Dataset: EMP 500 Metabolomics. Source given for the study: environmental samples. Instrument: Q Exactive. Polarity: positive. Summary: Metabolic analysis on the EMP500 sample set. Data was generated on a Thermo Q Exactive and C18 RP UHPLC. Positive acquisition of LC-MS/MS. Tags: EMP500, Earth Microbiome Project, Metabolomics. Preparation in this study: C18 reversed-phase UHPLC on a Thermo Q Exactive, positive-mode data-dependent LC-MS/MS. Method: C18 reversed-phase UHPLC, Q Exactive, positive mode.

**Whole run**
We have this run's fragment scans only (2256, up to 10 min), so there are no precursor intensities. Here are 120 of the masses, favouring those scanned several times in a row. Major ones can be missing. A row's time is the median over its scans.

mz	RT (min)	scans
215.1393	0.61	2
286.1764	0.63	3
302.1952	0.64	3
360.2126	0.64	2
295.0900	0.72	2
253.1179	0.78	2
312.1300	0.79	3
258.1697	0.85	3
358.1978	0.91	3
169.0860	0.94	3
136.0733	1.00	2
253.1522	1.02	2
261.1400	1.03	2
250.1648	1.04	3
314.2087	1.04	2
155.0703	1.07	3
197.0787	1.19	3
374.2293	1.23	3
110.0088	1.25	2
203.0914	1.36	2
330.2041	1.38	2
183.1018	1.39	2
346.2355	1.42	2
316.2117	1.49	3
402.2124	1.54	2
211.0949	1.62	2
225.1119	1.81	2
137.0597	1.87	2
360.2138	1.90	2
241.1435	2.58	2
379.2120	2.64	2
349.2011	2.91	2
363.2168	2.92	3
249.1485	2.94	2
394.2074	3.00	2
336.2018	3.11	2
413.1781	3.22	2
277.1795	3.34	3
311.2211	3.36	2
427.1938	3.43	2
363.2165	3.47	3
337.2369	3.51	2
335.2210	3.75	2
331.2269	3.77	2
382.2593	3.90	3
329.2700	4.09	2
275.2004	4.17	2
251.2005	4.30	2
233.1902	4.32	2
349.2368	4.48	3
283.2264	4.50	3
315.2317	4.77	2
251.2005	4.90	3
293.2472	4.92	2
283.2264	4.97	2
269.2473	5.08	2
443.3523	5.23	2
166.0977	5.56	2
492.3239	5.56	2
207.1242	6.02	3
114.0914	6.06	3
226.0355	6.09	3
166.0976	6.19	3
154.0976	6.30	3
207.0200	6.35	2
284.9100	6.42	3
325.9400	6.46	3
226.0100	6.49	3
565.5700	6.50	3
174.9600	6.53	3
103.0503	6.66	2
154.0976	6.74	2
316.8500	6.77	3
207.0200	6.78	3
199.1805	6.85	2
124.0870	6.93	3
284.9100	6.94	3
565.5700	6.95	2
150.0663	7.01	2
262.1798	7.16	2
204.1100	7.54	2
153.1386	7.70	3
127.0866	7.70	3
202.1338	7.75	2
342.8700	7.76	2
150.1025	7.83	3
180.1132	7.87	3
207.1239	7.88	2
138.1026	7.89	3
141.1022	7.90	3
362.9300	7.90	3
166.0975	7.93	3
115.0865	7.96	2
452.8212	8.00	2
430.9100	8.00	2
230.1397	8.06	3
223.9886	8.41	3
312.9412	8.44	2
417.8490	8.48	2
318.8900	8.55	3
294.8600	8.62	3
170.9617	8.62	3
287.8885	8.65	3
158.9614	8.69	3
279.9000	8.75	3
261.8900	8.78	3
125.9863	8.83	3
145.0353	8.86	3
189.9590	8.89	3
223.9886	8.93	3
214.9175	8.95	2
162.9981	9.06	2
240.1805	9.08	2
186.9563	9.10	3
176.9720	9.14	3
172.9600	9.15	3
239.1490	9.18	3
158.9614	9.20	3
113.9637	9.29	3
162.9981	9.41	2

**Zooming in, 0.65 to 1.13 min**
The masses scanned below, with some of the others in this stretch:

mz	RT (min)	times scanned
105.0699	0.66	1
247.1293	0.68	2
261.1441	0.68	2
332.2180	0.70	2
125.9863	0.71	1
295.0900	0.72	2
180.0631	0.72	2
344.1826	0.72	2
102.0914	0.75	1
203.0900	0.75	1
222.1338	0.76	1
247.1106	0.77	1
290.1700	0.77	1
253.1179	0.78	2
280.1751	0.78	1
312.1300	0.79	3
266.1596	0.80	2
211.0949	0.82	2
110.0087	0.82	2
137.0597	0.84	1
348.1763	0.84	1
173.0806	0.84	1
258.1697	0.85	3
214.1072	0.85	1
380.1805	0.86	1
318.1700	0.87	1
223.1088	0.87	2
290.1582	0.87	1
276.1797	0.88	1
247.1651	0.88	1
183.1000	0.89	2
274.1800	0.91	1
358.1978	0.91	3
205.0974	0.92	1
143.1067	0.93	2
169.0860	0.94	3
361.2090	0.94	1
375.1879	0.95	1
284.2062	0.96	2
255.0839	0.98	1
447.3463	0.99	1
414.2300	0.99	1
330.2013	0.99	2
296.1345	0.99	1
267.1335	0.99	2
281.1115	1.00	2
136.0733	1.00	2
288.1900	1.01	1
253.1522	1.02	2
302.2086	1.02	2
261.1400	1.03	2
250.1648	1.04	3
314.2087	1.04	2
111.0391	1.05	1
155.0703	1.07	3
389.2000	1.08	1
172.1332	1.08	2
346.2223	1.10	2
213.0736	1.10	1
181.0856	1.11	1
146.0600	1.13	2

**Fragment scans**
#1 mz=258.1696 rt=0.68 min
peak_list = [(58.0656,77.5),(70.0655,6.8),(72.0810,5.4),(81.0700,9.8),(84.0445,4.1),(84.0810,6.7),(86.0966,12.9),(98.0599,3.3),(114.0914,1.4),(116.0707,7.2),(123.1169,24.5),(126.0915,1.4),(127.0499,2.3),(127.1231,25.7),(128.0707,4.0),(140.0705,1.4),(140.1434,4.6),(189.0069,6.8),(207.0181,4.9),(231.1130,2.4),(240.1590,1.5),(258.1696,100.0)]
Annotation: Likely formula C13H23NO4 ([M+H]+, ion C13H24NO4+).
Candidates for C13H23NO4 [M+H]+, with the chance of each: 4-oxo-4-(2,2,6,6-tetramethylpiperidin-4-yl)oxybutanoic acid, CC1(C)CC(OC(=O)CCC(=O)O)CC(C)(C)N1: 49%; 4-oxo-4-(1,5,6,6-tetramethylpiperidin-2-yl)oxybutanoic acid, CC1CCC(OC(=O)CCC(=O)O)N(C)C1(C)C: 4%; COC(=O)CC(=O)OC1CC(C)(C)NC(C)(C)C1: 4%; 4-oxo-4-(2,2,3,3-tetramethylpiperidin-1-yl)oxybutanoic acid, CC1(C)CCCN(OC(=O)CCC(=O)O)C1(C)C: 4%; none of these: 39%

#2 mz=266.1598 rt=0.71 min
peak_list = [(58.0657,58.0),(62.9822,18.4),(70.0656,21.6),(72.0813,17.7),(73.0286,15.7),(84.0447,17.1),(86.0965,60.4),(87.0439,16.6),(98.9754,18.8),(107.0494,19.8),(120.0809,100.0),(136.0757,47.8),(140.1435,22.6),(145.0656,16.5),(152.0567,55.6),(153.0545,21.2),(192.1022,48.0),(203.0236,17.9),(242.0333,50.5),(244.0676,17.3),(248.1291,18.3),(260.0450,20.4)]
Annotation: Tentative composition C11H24NO6+. This scan alone may not settle the call.

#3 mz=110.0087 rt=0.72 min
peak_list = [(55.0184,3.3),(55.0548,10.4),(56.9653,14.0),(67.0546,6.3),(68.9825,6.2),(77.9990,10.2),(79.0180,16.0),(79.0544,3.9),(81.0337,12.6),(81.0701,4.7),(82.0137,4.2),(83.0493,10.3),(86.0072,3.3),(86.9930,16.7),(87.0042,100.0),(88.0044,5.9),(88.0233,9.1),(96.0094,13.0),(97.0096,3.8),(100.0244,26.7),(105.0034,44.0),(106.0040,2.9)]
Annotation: Probably not a sample metabolite as such: magnesium adduct ion, MgC3H4NO2+.

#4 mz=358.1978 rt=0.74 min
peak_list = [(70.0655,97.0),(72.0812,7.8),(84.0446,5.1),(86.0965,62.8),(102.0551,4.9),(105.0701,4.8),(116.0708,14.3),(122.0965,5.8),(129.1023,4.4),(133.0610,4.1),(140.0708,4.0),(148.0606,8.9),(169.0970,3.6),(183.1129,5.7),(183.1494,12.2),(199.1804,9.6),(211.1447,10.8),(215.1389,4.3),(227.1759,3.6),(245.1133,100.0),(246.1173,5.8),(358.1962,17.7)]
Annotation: Tentatively Ile-Pro-Glu, CCC(C)C(N)C(=O)N1CCCC1C(=O)NC(CCC(=O)O)C(=O)O or a related isomer (C16H27N3O6, [M+H]+).
Candidates for C16H27N3O6 [M+H]+, with the chance of each: Ile-Pro-Glu, CCC(C)C(N)C(=O)N1CCCC1C(=O)NC(CCC(=O)O)C(=O)O: 13%; Leu-Pro-Glu, CC(C)CC(N)C(=O)N1CCCC1C(=O)NC(CCC(=O)O)C(=O)O: 10%; none of these: 77%

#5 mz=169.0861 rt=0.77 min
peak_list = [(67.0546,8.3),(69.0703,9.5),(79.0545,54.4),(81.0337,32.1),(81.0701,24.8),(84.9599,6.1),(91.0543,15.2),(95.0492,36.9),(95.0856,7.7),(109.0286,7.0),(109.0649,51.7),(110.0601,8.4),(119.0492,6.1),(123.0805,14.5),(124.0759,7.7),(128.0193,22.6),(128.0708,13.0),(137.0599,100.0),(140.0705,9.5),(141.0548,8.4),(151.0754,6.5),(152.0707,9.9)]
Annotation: The ion is C9H13O3+.

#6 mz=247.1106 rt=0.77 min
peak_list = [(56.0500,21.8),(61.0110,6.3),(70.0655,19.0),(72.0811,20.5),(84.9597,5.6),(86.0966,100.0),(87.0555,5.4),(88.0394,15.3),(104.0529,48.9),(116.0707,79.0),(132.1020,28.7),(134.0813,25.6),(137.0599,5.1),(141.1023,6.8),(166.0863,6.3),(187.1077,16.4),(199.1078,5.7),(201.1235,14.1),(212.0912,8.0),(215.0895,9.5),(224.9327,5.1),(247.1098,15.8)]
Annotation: Tentatively Methionylproline, CSCCC(N)C(=O)N1CCCC1C(=O)O or a related isomer (C10H18N2O3S, [M+H]+).

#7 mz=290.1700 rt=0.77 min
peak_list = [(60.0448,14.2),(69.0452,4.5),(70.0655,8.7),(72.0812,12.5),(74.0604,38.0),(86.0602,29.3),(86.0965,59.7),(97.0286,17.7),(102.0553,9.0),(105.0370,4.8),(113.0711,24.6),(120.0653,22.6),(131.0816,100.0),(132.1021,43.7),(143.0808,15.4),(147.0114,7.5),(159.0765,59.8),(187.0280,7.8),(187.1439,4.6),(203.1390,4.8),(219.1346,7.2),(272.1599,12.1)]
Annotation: Likely formula C12H23N3O5 ([M+H]+, ion C12H24N3O5+). Likely class: Carboxylic acids and derivatives.
Candidates for C12H23N3O5 [M+H]+, with the chance of each: Gly-Thr-Leu, CC(C)CC(NC(=O)C(NC(=O)CN)C(C)O)C(=O)O: 14%; Gly-Thr-Ile, CCC(C)C(NC(=O)C(NC(=O)CN)C(C)O)C(=O)O: 3%; none of these: 83%

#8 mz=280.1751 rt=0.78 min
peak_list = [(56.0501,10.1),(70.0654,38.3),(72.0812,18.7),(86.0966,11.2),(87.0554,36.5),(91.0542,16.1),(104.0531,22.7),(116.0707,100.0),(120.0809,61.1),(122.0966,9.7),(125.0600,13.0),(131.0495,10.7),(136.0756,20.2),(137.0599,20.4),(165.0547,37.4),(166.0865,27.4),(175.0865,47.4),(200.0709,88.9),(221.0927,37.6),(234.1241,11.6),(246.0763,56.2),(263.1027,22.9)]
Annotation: By mass alone: 116.0707 C5H10NO2+, 87.0554 C3H7N2O+, 86.0966 C5H12N+, 72.0812 C4H10N+, 70.0654 C4H8N+. Often a marker: 70.0654 (proline immonium); isomers are possible.

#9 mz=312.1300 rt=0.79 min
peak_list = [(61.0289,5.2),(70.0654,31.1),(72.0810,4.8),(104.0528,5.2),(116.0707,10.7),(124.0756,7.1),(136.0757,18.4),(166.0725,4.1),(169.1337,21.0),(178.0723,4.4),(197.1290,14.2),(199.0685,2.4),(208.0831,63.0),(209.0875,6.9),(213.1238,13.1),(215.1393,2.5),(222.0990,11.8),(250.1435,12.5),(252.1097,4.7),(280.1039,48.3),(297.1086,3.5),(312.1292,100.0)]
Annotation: Likely formula C12H17N5O5 ([M+H]+, ion C12H18N5O5+). This scan alone may not settle the call.
Candidates for C12H17N5O5 [M+H]+, with the chance of each: COCNc1ncnc2c1ncn2C1OC(CO)C(O)C1O: 35%; none of these: 65%

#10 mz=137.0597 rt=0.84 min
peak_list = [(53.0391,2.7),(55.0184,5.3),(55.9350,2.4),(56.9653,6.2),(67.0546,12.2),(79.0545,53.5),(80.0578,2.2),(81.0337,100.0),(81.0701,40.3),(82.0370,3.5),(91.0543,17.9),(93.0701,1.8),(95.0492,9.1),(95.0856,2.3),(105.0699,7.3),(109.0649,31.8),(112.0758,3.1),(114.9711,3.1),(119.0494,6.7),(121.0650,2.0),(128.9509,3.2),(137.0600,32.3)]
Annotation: The ion is C8H9O2+.

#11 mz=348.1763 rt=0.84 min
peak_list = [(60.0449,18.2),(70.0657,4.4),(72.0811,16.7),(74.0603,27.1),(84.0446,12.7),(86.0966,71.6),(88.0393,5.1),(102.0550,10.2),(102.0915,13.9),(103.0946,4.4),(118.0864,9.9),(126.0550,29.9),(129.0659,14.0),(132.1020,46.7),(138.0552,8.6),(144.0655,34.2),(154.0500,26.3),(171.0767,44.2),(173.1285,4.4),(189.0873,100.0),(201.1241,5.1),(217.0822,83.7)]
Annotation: Likely formula C14H25N3O7 ([M+H]+, ion C14H26N3O7+).

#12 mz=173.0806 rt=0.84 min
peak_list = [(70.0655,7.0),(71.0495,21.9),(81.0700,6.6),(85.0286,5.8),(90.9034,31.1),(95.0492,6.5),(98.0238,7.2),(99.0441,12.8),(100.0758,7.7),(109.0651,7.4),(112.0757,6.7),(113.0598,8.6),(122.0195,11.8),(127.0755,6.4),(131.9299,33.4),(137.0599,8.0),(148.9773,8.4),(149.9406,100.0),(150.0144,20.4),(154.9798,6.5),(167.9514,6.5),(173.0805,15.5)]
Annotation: Tentative composition C8H13O4+. This scan alone may not settle the call. Some main peaks are unassigned, so the spectrum may be mixed.

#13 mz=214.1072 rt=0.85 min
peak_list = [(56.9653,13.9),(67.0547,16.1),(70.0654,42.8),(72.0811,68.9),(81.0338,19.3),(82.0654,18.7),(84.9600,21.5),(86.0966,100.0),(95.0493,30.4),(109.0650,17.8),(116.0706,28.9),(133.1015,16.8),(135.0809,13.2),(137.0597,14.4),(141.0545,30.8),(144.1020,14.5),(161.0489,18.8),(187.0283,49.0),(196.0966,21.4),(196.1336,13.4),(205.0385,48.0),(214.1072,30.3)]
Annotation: Likely formula C10H15NO4 ([M+H]+, ion C10H16NO4+).

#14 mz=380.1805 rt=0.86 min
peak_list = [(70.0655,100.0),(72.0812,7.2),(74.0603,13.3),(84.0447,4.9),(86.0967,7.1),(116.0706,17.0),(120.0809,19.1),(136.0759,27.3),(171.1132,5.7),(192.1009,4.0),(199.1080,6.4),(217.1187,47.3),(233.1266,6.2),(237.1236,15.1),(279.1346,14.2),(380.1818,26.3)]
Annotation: Comes out with scan 4, and together they fit one molecule, C16H27N3O6, as [M+H]+ there and [M+Na]+ here. Going by this scan only: Likely formula C18H25N3O6 ([M+H]+, ion C18H26N3O6+).
Candidates for C18H25N3O6 [M+H]+, with the chance of each: Tyr-Pro-Thr, CC(O)C(NC(=O)C1CCCN1C(=O)C(N)Cc1ccc(O)cc1)C(=O)O: 49%; Thr-Pro-Tyr, CC(O)C(N)C(=O)N1CCCC1C(=O)NC(Cc1ccc(O)cc1)C(=O)O: 4%; none of these: 47%

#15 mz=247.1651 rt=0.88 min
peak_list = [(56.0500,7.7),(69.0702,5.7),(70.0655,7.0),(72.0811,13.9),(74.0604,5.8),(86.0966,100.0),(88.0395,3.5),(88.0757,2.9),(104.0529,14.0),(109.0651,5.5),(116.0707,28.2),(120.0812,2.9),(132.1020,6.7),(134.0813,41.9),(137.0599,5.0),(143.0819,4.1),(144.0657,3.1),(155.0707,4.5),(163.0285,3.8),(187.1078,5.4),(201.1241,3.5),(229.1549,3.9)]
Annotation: Likely formula C11H22N2O4 ([M+H]+, ion C11H23N2O4+). Likely class: Carboxylic acids and derivatives.

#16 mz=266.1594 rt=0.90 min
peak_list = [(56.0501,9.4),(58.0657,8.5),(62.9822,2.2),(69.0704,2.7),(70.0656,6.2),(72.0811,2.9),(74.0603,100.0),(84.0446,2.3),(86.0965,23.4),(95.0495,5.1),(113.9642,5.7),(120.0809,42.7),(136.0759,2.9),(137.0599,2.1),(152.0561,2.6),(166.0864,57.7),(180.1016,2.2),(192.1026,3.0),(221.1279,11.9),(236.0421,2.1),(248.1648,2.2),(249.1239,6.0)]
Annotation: The ion is C11H24NO6+.

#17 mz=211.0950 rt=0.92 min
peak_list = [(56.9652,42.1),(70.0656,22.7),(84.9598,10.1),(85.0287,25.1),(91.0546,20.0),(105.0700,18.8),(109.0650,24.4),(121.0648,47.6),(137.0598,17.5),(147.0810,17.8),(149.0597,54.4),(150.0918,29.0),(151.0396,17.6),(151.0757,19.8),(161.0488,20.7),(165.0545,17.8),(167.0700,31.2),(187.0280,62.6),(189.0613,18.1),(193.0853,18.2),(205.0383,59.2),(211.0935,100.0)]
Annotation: Losses from the precursor: H2O to 193.0853, C2H6O to 165.0545. By mass alone: 105.0700 C8H9+, 91.0546 C7H7+, 85.0287 C4H5O2+, 70.0656 C4H8N+. Often a marker: 91.0546 (benzyl or tropylium), 70.0656 (proline immonium); isomers are possible.

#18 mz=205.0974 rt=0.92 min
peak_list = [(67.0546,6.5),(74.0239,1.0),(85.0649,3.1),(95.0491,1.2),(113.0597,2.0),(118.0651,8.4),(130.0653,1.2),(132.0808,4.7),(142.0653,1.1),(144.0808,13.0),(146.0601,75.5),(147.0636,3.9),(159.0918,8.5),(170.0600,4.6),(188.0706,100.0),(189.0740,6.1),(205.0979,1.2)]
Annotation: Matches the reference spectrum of Tryptophan. Formula C11H12N2O2, ion [M+H]+, structure NC(Cc1c[nH]c2ccccc12)C(=O)O. Ambiguous: O=C(O)CNCc1c[nH]c2ccccc12 fits too.

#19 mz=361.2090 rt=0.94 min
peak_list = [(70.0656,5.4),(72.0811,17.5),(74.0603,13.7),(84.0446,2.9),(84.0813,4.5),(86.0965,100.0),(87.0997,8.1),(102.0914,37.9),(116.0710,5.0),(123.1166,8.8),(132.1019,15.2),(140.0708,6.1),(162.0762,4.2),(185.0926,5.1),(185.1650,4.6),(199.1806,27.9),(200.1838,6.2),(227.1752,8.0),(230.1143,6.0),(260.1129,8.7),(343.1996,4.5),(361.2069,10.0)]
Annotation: Likely formula C15H28N4O6 ([M+H]+, ion C15H29N4O6+).

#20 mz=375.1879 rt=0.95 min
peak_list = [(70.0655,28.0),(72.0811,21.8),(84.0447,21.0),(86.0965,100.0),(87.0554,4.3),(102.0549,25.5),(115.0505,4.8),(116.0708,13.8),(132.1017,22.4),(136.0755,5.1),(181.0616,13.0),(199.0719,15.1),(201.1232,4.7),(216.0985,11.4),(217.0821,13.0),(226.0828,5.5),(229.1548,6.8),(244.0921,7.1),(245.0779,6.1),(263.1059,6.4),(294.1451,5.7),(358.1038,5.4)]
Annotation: Likely formula C15H26N4O7 ([M+H]+, ion C15H27N4O7+).
Candidates for C15H26N4O7 [M+H]+, with the chance of each: Asn-Glu-Ile, CCC(C)C(NC(=O)C(CCC(=O)O)NC(=O)C(N)CC(N)=O)C(=O)O: 9%; Asn-Glu-Leu, CC(C)CC(NC(=O)C(CCC(=O)O)NC(=O)C(N)CC(N)=O)C(=O)O: 6%; none of these: 85%

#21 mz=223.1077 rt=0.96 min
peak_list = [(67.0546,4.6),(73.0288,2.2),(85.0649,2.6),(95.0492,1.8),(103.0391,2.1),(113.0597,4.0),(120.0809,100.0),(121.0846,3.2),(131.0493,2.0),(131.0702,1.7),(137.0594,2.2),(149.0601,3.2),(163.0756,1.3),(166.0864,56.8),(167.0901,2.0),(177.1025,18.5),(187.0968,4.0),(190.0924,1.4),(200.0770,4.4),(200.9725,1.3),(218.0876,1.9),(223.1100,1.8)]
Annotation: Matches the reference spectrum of Glycyl-L-phenylalanine. Formula C11H14N2O3, ion [M+H]+, structure NCC(=O)NC(Cc1ccccc1)C(=O)O.

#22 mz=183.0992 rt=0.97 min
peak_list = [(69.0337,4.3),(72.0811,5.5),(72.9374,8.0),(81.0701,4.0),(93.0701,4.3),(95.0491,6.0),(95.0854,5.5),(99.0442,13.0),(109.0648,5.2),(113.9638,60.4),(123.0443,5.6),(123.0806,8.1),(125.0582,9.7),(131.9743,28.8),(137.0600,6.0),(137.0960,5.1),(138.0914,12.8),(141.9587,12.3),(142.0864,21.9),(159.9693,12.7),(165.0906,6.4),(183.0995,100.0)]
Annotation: The ion is C6H11N6O+. This scan alone may not settle the call. Some main peaks are unassigned, so the spectrum may be mixed.

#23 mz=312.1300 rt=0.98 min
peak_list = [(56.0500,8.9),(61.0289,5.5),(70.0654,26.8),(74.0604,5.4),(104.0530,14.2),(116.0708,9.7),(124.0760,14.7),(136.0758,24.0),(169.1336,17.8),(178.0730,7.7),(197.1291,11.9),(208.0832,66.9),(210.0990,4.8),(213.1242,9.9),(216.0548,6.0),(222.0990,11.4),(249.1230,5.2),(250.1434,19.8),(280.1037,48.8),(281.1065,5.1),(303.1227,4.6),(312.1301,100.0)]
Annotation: Likely formula C12H17N5O5 ([M+H]+, ion C12H18N5O5+). This scan alone may not settle the call.
Candidates for C12H17N5O5 [M+H]+, with the chance of each: COCNc1ncnc2c1ncn2C1OC(CO)C(O)C1O: 30%; none of these: 70%

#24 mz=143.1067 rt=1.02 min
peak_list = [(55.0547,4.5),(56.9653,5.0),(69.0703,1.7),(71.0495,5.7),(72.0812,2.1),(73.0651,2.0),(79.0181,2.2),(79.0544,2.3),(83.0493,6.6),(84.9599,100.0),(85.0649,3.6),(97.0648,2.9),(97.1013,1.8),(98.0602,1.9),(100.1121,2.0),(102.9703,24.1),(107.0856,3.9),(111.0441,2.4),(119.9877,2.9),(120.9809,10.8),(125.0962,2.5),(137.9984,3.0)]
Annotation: Tentative composition C8H15O2+. Some main peaks are unassigned, so the spectrum may be mixed.

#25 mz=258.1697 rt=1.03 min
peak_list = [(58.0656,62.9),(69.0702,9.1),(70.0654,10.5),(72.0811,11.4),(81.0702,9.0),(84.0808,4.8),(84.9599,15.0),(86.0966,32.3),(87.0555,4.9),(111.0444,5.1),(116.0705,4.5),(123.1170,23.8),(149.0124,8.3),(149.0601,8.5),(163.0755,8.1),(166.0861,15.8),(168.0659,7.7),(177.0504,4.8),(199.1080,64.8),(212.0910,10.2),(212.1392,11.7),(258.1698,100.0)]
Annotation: Tentative composition C13H24NO4+. This scan alone may not settle the call.

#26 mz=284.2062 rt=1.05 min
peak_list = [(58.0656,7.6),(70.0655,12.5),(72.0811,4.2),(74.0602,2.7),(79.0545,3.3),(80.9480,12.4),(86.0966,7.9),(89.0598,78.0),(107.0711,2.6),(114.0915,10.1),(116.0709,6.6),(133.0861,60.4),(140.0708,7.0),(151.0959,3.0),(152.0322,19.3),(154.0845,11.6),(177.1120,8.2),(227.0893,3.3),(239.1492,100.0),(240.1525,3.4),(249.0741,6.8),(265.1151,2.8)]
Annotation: Likely formula C12H26O6 ([M+NH4]+, ion C12H30NO6+).
Candidates for C12H26O6 [M+NH4]+, with the chance of each: 3,6,9,12,15-Pentaoxaheptadecan-1-ol, CCOCCOCCOCCOCCOCCO: 53%; none of these: 47%

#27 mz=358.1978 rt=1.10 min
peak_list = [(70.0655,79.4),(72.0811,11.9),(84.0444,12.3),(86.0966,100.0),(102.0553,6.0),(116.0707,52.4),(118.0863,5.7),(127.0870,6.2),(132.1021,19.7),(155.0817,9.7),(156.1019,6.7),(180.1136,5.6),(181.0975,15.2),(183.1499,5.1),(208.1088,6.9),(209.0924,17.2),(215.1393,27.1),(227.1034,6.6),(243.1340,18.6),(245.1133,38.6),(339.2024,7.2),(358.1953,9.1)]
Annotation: Tentatively Ile-Pro-Glu, CCC(C)C(N)C(=O)N1CCCC1C(=O)NC(CCC(=O)O)C(=O)O or a related isomer (C16H27N3O6, [M+H]+).

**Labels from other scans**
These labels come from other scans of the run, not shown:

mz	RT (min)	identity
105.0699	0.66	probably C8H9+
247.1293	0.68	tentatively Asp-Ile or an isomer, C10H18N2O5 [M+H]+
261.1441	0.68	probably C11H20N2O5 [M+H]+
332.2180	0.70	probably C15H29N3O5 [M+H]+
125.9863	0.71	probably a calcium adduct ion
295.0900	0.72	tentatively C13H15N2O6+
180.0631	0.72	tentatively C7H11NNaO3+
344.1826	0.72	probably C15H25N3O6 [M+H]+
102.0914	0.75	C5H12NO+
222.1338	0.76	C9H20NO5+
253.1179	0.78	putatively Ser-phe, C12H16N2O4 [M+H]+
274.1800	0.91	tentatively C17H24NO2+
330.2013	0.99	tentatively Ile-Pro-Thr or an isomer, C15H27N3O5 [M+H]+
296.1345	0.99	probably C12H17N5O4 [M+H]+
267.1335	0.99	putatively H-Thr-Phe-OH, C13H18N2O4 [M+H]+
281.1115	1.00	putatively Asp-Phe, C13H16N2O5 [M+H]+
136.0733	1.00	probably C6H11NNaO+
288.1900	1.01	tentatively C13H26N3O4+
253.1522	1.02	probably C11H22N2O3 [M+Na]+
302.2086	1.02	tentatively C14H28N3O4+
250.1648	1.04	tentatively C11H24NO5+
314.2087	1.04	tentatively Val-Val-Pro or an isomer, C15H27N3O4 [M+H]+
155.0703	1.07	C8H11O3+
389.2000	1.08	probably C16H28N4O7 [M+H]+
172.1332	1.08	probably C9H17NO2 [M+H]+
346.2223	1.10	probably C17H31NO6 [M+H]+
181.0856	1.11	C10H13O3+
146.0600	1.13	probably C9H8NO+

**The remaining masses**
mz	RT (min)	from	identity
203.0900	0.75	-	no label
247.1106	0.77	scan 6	tentatively Methionylproline or an isomer, C10H18N2O3S [M+H]+
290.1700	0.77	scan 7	probably C12H23N3O5 [M+H]+
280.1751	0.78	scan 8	no label
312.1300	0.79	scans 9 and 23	probably C12H17N5O5 [M+H]+
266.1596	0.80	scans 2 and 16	tentatively C11H24NO6+
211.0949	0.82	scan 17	no label
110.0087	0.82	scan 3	probably a magnesium adduct ion
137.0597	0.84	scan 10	C8H9O2+
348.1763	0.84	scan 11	probably C14H25N3O7 [M+H]+
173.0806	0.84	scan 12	tentatively C8H13O4+ (the spectrum may be mixed)
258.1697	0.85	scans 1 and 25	probably C13H23NO4 [M+H]+
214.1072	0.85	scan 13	probably C10H15NO4 [M+H]+
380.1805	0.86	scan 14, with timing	probably C18H25N3O6 [M+H]+, though it may just be [M+Na]+ of the molecule that gives 358.1978 (tentatively Ile-Pro-Glu or an isomer)
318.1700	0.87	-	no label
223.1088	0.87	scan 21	putatively Glycyl-L-phenylalanine, C11H14N2O3 [M+H]+
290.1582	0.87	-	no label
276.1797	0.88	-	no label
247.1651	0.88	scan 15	probably C11H22N2O4 [M+H]+
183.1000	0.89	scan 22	probably C6H11N6O+ (the spectrum may be mixed)
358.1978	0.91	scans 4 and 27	tentatively Ile-Pro-Glu or an isomer, C16H27N3O6 [M+H]+
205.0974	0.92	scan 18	putatively Tryptophan or an isomer, C11H12N2O2 [M+H]+
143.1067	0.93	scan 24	tentatively C8H15O2+ (the spectrum may be mixed)
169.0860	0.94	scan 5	C9H13O3+
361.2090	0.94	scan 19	probably C15H28N4O6 [M+H]+
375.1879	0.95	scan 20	probably C15H26N4O7 [M+H]+
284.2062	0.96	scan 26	probably C12H26O6 [M+NH4]+
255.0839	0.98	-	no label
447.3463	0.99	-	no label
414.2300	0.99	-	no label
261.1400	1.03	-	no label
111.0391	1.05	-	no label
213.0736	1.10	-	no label